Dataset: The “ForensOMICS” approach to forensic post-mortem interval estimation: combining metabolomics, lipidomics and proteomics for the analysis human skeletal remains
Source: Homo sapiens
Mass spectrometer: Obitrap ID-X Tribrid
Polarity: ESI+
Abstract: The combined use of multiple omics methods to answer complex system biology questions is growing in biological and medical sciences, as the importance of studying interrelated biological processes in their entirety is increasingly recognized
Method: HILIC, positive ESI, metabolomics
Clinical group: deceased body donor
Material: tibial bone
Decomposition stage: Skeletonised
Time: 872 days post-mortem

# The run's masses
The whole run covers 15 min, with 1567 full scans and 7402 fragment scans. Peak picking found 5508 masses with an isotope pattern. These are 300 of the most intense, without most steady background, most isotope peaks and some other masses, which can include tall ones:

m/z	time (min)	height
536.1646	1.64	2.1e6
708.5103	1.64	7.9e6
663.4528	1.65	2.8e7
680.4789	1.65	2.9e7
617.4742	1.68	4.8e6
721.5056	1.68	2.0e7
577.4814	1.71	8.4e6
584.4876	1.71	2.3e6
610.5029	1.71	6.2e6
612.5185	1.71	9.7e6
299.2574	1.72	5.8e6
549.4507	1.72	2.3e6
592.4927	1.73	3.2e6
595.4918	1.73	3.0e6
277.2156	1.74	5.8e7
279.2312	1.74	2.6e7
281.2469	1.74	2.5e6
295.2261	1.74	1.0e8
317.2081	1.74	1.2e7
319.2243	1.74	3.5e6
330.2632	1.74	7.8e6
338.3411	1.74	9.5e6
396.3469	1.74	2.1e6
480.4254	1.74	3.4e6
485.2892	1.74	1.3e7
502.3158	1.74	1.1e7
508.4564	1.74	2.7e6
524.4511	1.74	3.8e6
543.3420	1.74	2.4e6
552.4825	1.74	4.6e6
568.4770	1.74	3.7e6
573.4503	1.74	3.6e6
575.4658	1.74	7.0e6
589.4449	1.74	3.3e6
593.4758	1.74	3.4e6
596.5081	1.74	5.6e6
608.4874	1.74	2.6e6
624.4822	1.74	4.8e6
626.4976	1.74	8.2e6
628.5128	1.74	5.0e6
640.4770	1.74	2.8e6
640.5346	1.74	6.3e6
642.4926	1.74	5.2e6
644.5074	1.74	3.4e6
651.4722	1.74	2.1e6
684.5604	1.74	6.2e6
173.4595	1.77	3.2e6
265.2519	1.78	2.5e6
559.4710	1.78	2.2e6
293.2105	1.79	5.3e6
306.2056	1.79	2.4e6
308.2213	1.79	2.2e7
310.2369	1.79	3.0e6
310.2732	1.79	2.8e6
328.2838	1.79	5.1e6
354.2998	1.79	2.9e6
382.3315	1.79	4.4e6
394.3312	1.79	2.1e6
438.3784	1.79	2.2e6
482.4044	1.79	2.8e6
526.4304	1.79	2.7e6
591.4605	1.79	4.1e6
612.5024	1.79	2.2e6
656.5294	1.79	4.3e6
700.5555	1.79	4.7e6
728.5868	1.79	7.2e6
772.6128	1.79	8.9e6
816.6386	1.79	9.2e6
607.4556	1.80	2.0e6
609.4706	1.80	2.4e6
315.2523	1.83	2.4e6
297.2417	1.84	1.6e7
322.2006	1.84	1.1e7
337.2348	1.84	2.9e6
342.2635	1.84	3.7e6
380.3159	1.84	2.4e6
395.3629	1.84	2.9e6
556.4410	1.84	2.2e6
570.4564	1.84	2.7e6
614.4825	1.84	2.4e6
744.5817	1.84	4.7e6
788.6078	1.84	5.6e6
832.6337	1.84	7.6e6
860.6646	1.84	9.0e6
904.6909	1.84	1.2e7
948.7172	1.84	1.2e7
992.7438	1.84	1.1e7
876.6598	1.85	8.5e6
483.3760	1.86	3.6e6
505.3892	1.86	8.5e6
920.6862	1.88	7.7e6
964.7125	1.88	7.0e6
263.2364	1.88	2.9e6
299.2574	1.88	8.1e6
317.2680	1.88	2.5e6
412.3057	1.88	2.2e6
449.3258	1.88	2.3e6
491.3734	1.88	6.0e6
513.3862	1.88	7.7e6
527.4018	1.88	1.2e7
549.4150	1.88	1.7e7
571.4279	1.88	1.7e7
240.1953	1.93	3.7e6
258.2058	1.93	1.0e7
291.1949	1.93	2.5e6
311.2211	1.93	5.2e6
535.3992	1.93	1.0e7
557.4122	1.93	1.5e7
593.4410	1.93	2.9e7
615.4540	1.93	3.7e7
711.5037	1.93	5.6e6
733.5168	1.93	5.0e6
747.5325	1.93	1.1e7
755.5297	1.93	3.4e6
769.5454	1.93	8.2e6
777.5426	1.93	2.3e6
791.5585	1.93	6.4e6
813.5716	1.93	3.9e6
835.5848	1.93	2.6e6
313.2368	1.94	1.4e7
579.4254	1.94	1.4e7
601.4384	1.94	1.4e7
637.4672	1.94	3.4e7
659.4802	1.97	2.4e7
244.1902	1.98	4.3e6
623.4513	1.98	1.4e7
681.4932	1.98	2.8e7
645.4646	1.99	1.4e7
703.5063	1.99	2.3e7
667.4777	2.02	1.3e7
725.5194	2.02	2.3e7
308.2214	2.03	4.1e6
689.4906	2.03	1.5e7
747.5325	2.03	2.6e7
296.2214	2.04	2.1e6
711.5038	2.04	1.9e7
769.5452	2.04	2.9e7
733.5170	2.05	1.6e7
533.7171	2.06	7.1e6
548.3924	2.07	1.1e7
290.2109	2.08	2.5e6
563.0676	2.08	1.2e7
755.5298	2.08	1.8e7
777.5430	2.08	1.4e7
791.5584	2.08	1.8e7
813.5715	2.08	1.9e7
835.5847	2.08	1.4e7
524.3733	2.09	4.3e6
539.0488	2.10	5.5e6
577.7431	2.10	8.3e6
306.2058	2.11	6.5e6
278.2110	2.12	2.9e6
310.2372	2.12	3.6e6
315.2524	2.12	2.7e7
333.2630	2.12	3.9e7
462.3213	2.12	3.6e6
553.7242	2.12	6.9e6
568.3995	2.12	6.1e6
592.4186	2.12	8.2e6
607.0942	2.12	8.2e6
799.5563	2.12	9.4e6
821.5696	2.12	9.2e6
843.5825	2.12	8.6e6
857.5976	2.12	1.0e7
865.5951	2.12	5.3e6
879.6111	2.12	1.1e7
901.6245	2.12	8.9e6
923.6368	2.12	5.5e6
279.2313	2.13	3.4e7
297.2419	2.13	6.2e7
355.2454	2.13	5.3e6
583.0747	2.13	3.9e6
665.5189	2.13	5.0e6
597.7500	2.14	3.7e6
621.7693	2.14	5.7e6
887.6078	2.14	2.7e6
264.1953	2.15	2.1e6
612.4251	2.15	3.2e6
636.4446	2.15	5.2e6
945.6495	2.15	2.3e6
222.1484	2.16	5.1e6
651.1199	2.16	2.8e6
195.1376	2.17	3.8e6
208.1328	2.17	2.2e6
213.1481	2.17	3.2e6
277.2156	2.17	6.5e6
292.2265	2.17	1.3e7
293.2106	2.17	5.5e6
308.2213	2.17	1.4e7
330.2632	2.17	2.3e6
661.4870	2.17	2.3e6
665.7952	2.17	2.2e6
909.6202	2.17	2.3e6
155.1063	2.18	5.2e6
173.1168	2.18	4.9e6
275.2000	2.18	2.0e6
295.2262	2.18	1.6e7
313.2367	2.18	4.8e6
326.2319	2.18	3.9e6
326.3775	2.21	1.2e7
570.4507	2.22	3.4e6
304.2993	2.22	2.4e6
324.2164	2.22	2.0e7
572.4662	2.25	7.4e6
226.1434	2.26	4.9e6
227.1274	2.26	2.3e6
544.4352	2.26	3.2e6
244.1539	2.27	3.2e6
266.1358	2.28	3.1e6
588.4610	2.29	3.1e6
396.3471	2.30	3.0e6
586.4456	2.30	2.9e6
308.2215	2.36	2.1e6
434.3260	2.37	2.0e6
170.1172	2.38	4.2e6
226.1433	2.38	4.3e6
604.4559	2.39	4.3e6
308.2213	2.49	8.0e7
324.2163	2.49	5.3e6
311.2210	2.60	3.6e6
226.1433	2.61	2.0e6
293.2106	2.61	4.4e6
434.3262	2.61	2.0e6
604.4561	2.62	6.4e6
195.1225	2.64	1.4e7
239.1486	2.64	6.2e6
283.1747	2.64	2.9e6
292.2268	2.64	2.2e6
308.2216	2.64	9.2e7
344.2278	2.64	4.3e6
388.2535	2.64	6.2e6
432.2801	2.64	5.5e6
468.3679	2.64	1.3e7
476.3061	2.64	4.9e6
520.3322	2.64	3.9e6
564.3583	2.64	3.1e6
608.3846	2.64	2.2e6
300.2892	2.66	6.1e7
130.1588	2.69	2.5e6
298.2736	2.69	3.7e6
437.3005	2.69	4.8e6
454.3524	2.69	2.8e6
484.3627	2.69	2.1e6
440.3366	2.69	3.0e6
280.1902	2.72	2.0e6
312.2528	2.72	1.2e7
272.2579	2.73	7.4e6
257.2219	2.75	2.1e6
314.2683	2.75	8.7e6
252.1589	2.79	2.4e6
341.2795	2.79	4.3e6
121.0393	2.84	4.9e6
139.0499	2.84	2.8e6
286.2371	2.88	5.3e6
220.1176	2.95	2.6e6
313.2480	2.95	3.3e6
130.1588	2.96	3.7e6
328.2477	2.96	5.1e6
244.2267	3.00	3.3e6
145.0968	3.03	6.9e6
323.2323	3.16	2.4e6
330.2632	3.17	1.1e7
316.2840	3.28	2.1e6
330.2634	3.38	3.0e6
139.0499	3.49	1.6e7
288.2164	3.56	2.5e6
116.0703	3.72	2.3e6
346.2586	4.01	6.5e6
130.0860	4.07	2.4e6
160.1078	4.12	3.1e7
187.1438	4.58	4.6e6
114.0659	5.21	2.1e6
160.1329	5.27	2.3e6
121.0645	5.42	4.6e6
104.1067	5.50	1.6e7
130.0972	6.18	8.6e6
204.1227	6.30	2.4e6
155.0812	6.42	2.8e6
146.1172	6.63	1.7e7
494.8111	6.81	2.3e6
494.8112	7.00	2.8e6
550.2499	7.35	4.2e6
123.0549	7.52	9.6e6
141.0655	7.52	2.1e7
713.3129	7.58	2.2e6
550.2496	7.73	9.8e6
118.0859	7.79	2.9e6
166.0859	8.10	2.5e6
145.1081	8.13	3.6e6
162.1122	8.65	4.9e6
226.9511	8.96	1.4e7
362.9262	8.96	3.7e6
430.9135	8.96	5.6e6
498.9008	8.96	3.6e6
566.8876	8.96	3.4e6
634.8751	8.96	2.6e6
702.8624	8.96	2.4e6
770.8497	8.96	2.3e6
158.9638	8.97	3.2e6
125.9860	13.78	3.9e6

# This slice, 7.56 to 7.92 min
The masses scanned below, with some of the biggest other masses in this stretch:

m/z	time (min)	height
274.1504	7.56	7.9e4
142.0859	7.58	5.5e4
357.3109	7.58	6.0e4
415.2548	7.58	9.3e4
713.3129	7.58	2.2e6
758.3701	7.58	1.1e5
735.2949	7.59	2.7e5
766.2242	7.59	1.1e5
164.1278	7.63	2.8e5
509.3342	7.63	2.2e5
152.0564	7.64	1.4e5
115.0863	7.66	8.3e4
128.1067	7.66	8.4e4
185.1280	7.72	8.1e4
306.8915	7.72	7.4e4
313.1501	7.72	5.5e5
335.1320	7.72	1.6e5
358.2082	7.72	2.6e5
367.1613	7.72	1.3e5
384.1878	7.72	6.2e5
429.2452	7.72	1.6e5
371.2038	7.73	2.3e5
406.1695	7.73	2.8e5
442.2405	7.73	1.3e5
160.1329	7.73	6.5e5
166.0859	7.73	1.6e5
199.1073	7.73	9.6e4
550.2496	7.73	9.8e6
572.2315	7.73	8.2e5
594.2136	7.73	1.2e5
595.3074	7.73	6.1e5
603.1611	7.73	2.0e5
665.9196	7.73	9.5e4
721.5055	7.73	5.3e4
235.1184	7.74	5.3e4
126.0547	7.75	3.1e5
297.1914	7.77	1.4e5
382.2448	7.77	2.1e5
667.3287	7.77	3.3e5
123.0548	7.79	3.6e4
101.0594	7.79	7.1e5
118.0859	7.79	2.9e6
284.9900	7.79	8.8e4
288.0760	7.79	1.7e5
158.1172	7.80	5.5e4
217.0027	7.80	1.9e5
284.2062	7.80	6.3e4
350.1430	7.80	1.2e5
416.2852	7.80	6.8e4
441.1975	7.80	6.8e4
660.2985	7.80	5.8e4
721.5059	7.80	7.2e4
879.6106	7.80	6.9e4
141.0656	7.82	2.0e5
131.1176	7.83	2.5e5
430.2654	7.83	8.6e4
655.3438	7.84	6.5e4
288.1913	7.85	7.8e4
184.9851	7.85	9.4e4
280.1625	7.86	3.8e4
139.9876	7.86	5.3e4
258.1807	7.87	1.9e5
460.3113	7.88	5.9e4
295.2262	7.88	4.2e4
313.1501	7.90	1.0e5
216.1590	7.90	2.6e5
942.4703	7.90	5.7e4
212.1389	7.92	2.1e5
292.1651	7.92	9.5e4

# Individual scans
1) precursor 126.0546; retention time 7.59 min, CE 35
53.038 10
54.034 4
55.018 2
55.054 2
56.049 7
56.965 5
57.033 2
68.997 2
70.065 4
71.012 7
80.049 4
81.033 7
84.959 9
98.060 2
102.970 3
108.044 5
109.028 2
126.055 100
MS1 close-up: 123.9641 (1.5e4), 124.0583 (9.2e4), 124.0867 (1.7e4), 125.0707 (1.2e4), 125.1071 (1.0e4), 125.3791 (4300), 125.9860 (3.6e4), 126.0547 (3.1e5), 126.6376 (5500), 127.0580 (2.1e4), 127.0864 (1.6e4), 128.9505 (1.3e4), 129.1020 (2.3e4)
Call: Neutral losses: NH3 to 109.028, H2O to 108.044, CH3NO to 81.033, CH2O2 to 80.049. Ion C6H8NO2+, likely [M+H]+ of C6H7NO2; structure open. Estimated probability 0.80.
Chance of each structure for C6H7NO2 [M+H]+:
- 7-methyl-4H-1,4-oxazepin-5-one, CC1=CC(=O)NC=CO1 0.09
- 2-methyl-4H-1,4-oxazepin-5-one, CC1=CNC(=O)C=CO1 0.06
- Cc1occc(=O)c1N (in silico) 0.04
- 2-methyl-1,4-oxazepin-6-ol, CC1=CN=CC(O)=CO1 0.03
- Cc1c(N)occc1=O (in silico) 0.03
- other 0.75

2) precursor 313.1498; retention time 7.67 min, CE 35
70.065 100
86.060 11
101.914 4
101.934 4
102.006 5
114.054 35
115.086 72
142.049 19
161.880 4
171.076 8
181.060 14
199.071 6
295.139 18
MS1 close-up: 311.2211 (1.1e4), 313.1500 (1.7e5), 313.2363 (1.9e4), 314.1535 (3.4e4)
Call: Composition C13H21N4O5+; not identified further. Estimated probability 1.00. Class: Carboxylic acids and derivatives.

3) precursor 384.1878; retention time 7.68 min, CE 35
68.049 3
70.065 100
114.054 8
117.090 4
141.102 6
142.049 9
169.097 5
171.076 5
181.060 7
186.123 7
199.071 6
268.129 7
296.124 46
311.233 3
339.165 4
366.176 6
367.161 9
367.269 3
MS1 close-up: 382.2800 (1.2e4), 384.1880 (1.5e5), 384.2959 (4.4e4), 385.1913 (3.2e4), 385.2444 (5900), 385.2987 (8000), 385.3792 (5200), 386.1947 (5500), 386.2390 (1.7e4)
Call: Ion C16H26N5O6+, likely [M+H]+ of C16H25N5O6; structure open. Estimated probability 0.82.
Chance of each structure for C16H25N5O6 [M+H]+:
- CC(NC(=O)C1CCCN1C(=O)CNC(=O)C1CC(O)CN1C=O)C(N)=O (in silico) 0.19
- other 0.81

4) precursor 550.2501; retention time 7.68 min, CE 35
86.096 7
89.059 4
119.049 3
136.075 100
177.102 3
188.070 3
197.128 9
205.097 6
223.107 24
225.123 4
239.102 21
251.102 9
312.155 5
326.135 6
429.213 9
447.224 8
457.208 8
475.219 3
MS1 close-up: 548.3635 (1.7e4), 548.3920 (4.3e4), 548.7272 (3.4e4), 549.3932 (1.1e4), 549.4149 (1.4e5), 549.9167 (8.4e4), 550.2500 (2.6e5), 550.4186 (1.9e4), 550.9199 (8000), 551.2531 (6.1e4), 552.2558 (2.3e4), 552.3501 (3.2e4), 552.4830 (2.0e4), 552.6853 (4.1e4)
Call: Ion C25H36N5O9+, likely [M+H]+ of C25H35N5O9; structure open. Estimated probability 0.99. Class: Polypeptides.
Chance of each structure for C25H35N5O9 [M+H]+:
- CC(C)CC(NC(=O)C1CCC(=O)N1)C(=O)NC(CO)C(=O)NC(Cc1ccc(O)cc1)C(=O)NCC(=O)O (in silico) 0.12
- CCC(C)C(NC(=O)C1CCC(=O)N1)C(=O)NC(CO)C(=O)NC(Cc1ccc(O)cc1)C(=O)NCC(=O)O (in silico) 0.04
- other 0.84

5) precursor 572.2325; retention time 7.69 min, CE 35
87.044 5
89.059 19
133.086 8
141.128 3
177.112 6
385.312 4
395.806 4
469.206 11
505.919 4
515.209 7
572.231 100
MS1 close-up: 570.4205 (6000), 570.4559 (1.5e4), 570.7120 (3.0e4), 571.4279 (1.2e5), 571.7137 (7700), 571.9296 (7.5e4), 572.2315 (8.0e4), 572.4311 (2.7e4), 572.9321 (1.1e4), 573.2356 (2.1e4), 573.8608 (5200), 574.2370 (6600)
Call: Comes out with scan 4, and the two masses fit one molecule, C25H35N5O9, as [M+H]+ there and [M+Na]+ here. So this ion is probably C25H35N5NaO9+.

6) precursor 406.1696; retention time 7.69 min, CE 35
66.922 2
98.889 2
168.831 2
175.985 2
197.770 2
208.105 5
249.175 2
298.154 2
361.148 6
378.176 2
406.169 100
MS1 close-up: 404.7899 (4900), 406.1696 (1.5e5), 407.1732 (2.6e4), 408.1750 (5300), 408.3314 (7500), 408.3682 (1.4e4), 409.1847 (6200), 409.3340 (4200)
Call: Comes out with scan 3, and together they fit one molecule, C16H25N5O6, as [M+H]+ there and [M+Na]+ here. So this ion is probably C16H25N5NaO6+.

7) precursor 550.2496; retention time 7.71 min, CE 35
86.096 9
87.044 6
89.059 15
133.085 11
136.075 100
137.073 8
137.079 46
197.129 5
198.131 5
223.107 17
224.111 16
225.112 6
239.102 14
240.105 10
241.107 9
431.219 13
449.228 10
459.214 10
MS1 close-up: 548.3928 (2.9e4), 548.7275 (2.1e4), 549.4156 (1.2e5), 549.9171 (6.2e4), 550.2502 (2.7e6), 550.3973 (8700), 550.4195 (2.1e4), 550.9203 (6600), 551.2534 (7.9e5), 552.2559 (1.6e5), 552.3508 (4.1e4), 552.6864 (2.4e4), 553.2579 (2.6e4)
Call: Ion C25H36N5O9+, likely [M+H]+ of C25H35N5O9; structure open. Estimated probability 0.85. Class: Polypeptides. This scan alone may not settle the call.

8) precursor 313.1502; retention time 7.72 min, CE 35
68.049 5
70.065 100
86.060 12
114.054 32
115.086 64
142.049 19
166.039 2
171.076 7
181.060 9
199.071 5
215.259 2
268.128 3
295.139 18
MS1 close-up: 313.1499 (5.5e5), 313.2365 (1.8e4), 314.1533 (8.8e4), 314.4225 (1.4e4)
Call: Composition C13H21N4O5+; not identified further. Estimated probability 1.00.

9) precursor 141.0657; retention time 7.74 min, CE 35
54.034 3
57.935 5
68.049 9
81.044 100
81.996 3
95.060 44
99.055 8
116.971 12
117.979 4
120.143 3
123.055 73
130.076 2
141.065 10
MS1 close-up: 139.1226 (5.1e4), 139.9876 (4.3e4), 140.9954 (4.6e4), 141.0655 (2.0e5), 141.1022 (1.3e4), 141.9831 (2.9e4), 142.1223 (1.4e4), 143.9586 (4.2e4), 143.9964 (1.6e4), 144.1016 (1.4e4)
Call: Neutral losses: H2O to 123.055, CH2O2 to 95.060, C2H4O2 to 81.044. Tentatively imidazole propionate, O=C(O)CCc1c[nH]cn1 (C6H8N2O2, [M+H]+). Estimated probability 0.52. Class: Azoles.
Chance of each structure for C6H8N2O2 [M+H]+:
- imidazole propionate, O=C(O)CCc1c[nH]cn1 0.52
- 2-(1,2-dihydropyrazin-2-yl)acetic acid, O=C(O)CC1C=NC=CN1 0.05
- other 0.43

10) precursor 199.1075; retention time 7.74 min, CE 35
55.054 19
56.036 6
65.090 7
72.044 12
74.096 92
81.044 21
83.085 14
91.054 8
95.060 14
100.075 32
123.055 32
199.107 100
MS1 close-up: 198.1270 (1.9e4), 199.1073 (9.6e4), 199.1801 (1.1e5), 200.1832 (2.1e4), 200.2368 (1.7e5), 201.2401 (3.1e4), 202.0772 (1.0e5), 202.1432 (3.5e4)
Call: Ion C9H15N2O3+, likely [M+H]+ of C9H14N2O3; structure open. Estimated probability 0.72. The spectrum may be mixed.

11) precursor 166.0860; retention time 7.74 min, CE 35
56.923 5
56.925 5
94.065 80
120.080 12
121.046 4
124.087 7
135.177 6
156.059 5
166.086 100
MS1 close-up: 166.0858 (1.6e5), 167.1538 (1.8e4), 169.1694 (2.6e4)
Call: Neutral losses: CH2O2 to 120.080. Ion C9H12NO2+, likely [M+H]+ of C9H11NO2; structure open. Estimated probability 0.81.

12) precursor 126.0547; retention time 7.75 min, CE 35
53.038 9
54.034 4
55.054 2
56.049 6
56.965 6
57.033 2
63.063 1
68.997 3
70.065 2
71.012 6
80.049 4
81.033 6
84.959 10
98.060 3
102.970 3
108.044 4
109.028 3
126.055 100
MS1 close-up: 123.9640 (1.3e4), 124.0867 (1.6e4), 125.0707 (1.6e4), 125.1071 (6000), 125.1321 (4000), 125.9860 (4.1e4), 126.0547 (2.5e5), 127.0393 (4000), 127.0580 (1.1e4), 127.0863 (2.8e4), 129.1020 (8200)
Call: Neutral losses: NH3 to 109.028, H2O to 108.044, CH3NO to 81.033, CH2O2 to 80.049. Ion C6H8NO2+, likely [M+H]+ of C6H7NO2; structure open. Estimated probability 0.79.
Chance of each structure for C6H7NO2 [M+H]+:
- 7-methyl-4H-1,4-oxazepin-5-one, CC1=CC(=O)NC=CO1 0.09
- 2-methyl-4H-1,4-oxazepin-5-one, CC1=CNC(=O)C=CO1 0.06
- Cc1occc(=O)c1N (in silico) 0.04
- 2-methyl-1,4-oxazepin-6-ol, CC1=CN=CC(O)=CO1 0.03
- Cc1c(N)occc1=O (in silico) 0.03
- other 0.75

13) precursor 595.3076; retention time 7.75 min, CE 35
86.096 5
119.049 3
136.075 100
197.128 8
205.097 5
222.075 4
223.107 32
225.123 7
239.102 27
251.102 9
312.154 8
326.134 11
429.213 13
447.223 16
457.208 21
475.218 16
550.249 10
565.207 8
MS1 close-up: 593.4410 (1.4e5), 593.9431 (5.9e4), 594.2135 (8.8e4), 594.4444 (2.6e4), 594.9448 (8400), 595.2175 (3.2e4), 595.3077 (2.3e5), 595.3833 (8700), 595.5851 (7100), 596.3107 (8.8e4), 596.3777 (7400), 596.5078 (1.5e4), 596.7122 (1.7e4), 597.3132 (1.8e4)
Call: Ion C27H43N6O9+, likely [M+NH4]+ of C27H39N5O9; structure open. Estimated probability 0.97.

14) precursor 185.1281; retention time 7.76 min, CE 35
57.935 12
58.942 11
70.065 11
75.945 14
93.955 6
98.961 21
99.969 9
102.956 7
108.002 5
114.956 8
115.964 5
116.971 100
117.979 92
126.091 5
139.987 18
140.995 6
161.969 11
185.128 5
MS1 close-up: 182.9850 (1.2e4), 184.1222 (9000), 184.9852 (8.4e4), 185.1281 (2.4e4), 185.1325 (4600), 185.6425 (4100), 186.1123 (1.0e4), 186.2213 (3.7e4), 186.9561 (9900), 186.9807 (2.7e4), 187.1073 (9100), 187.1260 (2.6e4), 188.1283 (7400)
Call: Ion C9H17N2O2+, likely [M+H]+ of C9H16N2O2; structure open. Some main peaks are unassigned, so the spectrum may be mixed. The spectrum may be mixed.

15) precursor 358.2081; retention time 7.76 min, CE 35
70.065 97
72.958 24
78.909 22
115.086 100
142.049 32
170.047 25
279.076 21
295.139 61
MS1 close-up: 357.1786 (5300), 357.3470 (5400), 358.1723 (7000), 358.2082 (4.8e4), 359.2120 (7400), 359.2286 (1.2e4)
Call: Ion formula probably C15H28N5O5+. This scan alone may not settle the call. Estimated probability 0.70.

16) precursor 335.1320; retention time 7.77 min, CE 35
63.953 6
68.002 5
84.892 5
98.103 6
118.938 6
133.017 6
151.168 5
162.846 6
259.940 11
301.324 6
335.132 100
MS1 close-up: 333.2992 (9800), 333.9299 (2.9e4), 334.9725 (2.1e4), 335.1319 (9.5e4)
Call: Ion formula probably C13H20N4NaO5+. This scan alone may not settle the call.

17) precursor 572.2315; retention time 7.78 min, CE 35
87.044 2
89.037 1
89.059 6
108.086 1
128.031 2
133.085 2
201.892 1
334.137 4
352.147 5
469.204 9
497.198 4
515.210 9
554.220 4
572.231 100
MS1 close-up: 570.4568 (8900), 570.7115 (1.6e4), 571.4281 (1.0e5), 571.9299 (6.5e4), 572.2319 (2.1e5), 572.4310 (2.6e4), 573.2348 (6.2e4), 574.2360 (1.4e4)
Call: Comes out with scan 4, and the two masses fit one molecule, C25H35N5O9, as [M+H]+ there and [M+Na]+ here. The ion is then C25H35N5NaO9+.

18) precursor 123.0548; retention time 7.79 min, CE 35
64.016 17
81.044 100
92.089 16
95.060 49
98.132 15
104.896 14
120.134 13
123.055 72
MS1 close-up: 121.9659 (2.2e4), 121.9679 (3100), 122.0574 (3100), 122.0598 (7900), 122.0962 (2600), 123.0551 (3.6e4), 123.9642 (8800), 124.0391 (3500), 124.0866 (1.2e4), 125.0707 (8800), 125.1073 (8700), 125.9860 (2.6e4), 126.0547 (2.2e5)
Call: Neutral losses: CO to 95.060, C2H2O to 81.044. Ion formula probably C6H7N2O+. Possibly formed in the source. Estimated probability 0.86.

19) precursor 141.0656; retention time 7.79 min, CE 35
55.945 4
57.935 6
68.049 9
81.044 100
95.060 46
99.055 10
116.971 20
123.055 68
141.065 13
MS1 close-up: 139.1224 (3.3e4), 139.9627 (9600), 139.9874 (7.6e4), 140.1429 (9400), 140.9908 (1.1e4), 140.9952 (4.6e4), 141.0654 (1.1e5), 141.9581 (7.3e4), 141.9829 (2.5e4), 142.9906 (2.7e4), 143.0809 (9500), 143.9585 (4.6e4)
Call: Neutral losses: H2O to 123.055, CH2O2 to 95.060, C2H4O2 to 81.044. Tentatively imidazole propionate, O=C(O)CCc1c[nH]cn1 (C6H8N2O2, [M+H]+). Estimated probability 0.52. Class: Azoles.
Chance of each structure for C6H8N2O2 [M+H]+:
- imidazole propionate, O=C(O)CCc1c[nH]cn1 0.52
- 2-(1,2-dihydropyrazin-2-yl)acetic acid, O=C(O)CC1C=NC=CN1 0.05
- other 0.43

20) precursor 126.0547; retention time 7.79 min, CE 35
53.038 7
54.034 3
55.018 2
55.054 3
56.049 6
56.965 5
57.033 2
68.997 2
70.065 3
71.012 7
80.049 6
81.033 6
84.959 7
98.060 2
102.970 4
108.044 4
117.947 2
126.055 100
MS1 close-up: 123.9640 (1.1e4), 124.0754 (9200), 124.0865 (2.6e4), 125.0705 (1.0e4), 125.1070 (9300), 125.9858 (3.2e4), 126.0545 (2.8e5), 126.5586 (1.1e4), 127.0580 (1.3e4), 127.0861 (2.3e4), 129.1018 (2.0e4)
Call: Neutral losses: H2O to 108.044, CO to 98.060, CH3NO to 81.033, CH2O2 to 80.049. Ion C6H8NO2+, likely [M+H]+ of C6H7NO2; structure open. Estimated probability 0.79.
Chance of each structure for C6H7NO2 [M+H]+:
- 7-methyl-4H-1,4-oxazepin-5-one, CC1=CC(=O)NC=CO1 0.09
- 2-methyl-4H-1,4-oxazepin-5-one, CC1=CNC(=O)C=CO1 0.06
- Cc1occc(=O)c1N (in silico) 0.04
- 2-methyl-1,4-oxazepin-6-ol, CC1=CN=CC(O)=CO1 0.03
- Cc1c(N)occc1=O (in silico) 0.03
- other 0.75

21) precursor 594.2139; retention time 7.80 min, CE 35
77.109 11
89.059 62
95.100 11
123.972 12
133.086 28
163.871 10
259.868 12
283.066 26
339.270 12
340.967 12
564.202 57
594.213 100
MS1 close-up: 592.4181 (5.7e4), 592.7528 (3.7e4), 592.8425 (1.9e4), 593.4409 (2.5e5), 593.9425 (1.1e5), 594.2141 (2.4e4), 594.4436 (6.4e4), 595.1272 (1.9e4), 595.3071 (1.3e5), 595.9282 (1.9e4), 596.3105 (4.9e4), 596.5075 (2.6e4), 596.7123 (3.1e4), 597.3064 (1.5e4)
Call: Comes out with scan 4, and together they fit one molecule, C25H35N5O9, as [M+H]+ there and [M+2Na-H]+ here. From this scan alone: Neutral losses: CH2O to 564.202. Formula: undetermined. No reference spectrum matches. The spectrum may be mixed.

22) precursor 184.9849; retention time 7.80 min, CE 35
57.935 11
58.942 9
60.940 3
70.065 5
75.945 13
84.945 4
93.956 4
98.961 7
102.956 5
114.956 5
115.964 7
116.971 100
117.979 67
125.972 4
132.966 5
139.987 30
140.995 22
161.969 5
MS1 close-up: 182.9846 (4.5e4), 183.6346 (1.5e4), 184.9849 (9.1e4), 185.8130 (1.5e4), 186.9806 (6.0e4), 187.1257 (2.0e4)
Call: Reads as inorganic or metal-containing ion. Estimated probability 0.80.

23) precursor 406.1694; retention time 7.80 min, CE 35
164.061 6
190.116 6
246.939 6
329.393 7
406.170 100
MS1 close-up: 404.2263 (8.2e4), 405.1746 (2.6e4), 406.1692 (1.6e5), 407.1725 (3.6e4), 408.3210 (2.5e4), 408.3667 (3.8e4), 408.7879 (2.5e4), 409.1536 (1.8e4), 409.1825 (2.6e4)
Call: Comes out with scan 3, and the two masses fit one molecule, C16H25N5O6, as [M+H]+ there and [M+Na]+ here. So this ion is probably C16H25N5NaO6+.

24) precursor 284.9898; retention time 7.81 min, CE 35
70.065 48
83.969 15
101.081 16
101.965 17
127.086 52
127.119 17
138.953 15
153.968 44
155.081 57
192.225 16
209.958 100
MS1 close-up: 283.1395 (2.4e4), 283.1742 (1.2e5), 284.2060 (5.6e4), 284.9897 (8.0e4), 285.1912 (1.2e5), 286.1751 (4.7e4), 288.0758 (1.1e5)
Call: Neutral losses: C2H5NO2 to 209.958. Formula: undetermined. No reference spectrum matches. The spectrum may be mixed.

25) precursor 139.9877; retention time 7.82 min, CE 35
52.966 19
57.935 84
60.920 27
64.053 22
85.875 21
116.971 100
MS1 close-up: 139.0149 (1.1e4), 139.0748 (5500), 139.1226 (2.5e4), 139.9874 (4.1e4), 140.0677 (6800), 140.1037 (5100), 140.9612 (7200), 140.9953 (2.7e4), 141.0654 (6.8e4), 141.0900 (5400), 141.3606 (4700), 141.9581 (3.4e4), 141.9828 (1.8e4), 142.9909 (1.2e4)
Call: Reads as inorganic or metal-containing ion. Estimated probability 0.65.

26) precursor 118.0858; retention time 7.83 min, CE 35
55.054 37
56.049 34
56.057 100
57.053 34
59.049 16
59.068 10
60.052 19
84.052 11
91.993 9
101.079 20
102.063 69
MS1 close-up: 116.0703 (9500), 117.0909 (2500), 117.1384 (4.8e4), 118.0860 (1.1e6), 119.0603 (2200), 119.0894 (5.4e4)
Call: Ion formula probably C5H12NO2+. Some main peaks are unassigned, so the spectrum may be mixed.

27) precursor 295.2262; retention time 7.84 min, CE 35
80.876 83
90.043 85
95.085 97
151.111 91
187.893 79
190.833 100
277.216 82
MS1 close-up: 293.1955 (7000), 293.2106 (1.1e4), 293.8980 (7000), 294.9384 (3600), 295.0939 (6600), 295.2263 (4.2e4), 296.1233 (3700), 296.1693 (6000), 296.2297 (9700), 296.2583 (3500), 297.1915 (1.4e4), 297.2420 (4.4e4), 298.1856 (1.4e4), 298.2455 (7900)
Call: Neutral losses: H2O to 277.216. Ion formula probably C18H31O3+. Some main peaks are unassigned, so the spectrum may be mixed.

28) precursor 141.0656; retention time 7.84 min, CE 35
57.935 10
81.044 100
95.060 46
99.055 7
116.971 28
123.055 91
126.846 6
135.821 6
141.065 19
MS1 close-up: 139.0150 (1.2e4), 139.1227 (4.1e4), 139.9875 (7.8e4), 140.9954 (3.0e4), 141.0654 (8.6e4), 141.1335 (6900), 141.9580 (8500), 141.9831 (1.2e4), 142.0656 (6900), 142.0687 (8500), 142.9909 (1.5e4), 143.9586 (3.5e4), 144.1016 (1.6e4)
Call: Neutral losses: H2O to 123.055, CH2O2 to 95.060, C2H4O2 to 81.044. Tentatively imidazole propionate, O=C(O)CCc1c[nH]cn1 (C6H8N2O2, [M+H]+). Estimated probability 0.52.
Chance of each structure for C6H8N2O2 [M+H]+:
- imidazole propionate, O=C(O)CCc1c[nH]cn1 0.52
- 2-(1,2-dihydropyrazin-2-yl)acetic acid, O=C(O)CC1C=NC=CN1 0.05
- other 0.43

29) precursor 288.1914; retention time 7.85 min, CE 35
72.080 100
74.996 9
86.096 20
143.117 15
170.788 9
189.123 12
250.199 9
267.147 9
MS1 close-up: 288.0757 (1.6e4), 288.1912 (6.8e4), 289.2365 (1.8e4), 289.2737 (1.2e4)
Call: Ion formula probably C13H26N3O4+. Estimated probability 0.88.

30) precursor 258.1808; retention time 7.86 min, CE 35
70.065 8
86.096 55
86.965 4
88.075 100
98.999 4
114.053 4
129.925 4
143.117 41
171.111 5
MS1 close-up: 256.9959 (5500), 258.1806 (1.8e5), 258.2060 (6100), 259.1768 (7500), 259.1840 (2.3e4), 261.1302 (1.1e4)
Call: Ion C12H24N3O3+, likely [M+H]+ of C12H23N3O3; structure open. Estimated probability 0.88.
Chance of each structure for C12H23N3O3 [M+H]+:
- CC(C)CC(N)C(=O)NCC(=O)N1CCOCC1 (in silico) 0.14
- 2-amino-3-methyl-N-(2-morpholin-4-yl-2-oxoethyl)pentanamide, CCC(C)C(N)C(=O)NCC(=O)N1CCOCC1 0.04
- other 0.82

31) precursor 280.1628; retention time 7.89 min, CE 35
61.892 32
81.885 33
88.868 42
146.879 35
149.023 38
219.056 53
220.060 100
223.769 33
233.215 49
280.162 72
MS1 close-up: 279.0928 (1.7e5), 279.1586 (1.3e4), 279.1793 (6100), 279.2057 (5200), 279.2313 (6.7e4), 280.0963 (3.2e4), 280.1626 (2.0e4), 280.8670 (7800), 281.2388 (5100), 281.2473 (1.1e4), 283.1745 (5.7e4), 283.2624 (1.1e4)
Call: Comes out with scan 30, and the two masses fit one molecule, C12H23N3O3, as [M+H]+ there and [M+Na]+ here. So this ion is probably C12H23N3NaO3+.

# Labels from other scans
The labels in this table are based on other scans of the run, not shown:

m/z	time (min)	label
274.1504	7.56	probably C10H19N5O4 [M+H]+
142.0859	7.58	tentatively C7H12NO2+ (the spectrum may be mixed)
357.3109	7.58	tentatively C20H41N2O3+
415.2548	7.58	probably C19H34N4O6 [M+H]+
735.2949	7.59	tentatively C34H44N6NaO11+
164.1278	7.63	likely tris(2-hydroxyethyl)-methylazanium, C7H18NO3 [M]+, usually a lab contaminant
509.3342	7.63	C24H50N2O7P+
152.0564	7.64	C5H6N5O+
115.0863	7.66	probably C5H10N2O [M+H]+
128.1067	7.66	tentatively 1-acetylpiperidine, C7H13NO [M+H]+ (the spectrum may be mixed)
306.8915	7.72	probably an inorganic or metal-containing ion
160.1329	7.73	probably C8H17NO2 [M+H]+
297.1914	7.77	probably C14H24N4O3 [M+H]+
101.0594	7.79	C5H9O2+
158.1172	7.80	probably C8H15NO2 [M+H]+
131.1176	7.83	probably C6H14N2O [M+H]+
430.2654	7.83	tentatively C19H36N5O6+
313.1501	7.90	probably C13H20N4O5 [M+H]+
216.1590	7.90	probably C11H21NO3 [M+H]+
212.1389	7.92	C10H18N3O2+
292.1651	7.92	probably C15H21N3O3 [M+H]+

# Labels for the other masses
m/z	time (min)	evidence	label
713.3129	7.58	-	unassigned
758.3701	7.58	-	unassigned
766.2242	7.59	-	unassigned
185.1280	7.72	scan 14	probably C9H16N2O2 [M+H]+ (the spectrum may be mixed)
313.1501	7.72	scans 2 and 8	C13H21N4O5+
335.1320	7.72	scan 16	tentatively C13H20N4NaO5+
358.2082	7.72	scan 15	tentatively C15H28N5O5+
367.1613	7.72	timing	probably [M+H-NH3]+ of the molecule that gives 384.1878 (C16H25N5O6)
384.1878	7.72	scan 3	probably C16H25N5O6 [M+H]+
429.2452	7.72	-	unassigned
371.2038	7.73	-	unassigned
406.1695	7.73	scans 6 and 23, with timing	probably [M+Na]+ of the molecule that gives 384.1878 (C16H25N5O6)
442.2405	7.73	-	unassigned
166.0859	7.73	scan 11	probably C9H11NO2 [M+H]+
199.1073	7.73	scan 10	probably C9H14N2O3 [M+H]+ (the spectrum may be mixed)
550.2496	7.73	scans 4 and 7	probably C25H35N5O9 [M+H]+
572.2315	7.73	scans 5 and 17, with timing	probably [M+Na]+ of the molecule that gives 550.2496 (C25H35N5O9)
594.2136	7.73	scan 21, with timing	probably [M+2Na-H]+ of the molecule that gives 550.2496 (C25H35N5O9)
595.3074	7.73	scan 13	probably C27H39N5O9 [M+NH4]+
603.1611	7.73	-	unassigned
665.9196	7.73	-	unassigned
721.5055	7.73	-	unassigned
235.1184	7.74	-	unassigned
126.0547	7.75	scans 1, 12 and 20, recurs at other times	probably C6H7NO2 [M+H]+ (perhaps background, or a peak's tail)
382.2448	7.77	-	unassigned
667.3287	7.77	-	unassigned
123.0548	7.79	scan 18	tentatively C6H7N2O+
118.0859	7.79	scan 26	tentatively C5H12NO2+ (the spectrum may be mixed)
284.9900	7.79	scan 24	unassigned
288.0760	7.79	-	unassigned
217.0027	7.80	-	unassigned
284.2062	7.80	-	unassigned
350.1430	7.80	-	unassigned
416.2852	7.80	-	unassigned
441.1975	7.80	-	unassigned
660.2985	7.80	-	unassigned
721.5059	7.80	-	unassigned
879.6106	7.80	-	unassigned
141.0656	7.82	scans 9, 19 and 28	tentatively imidazole propionate, C6H8N2O2 [M+H]+
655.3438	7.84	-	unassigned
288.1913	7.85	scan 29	tentatively C13H26N3O4+
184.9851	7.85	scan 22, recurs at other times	probably an inorganic or metal-containing ion (perhaps background, or a peak's tail)
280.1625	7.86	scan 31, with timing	probably [M+Na]+ of the molecule that gives 258.1807 (C12H23N3O3)
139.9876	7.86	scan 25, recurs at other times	probably an inorganic or metal-containing ion (perhaps background, or a peak's tail)
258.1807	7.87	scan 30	probably C12H23N3O3 [M+H]+
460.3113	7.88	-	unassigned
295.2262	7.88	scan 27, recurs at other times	tentatively C18H31O3+ (the spectrum may be mixed) (perhaps background, or a peak's tail)
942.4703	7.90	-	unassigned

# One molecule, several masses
- At 7.72 min, 3 masses probably come from one molecule, C16H25N5O6: 384.1878 [M+H]+, 406.1695 [M+Na]+ and 367.1613 [M+H-NH3]+.
- At 7.73 min, 3 masses probably come from one molecule, C25H35N5O9: 550.2496 [M+H]+, 572.2315 [M+Na]+ and 594.2136 [M+2Na-H]+.
- At 7.87 min, 2 masses probably come from one molecule, C12H23N3O3: 258.1807 [M+H]+ and 280.1625 [M+Na]+.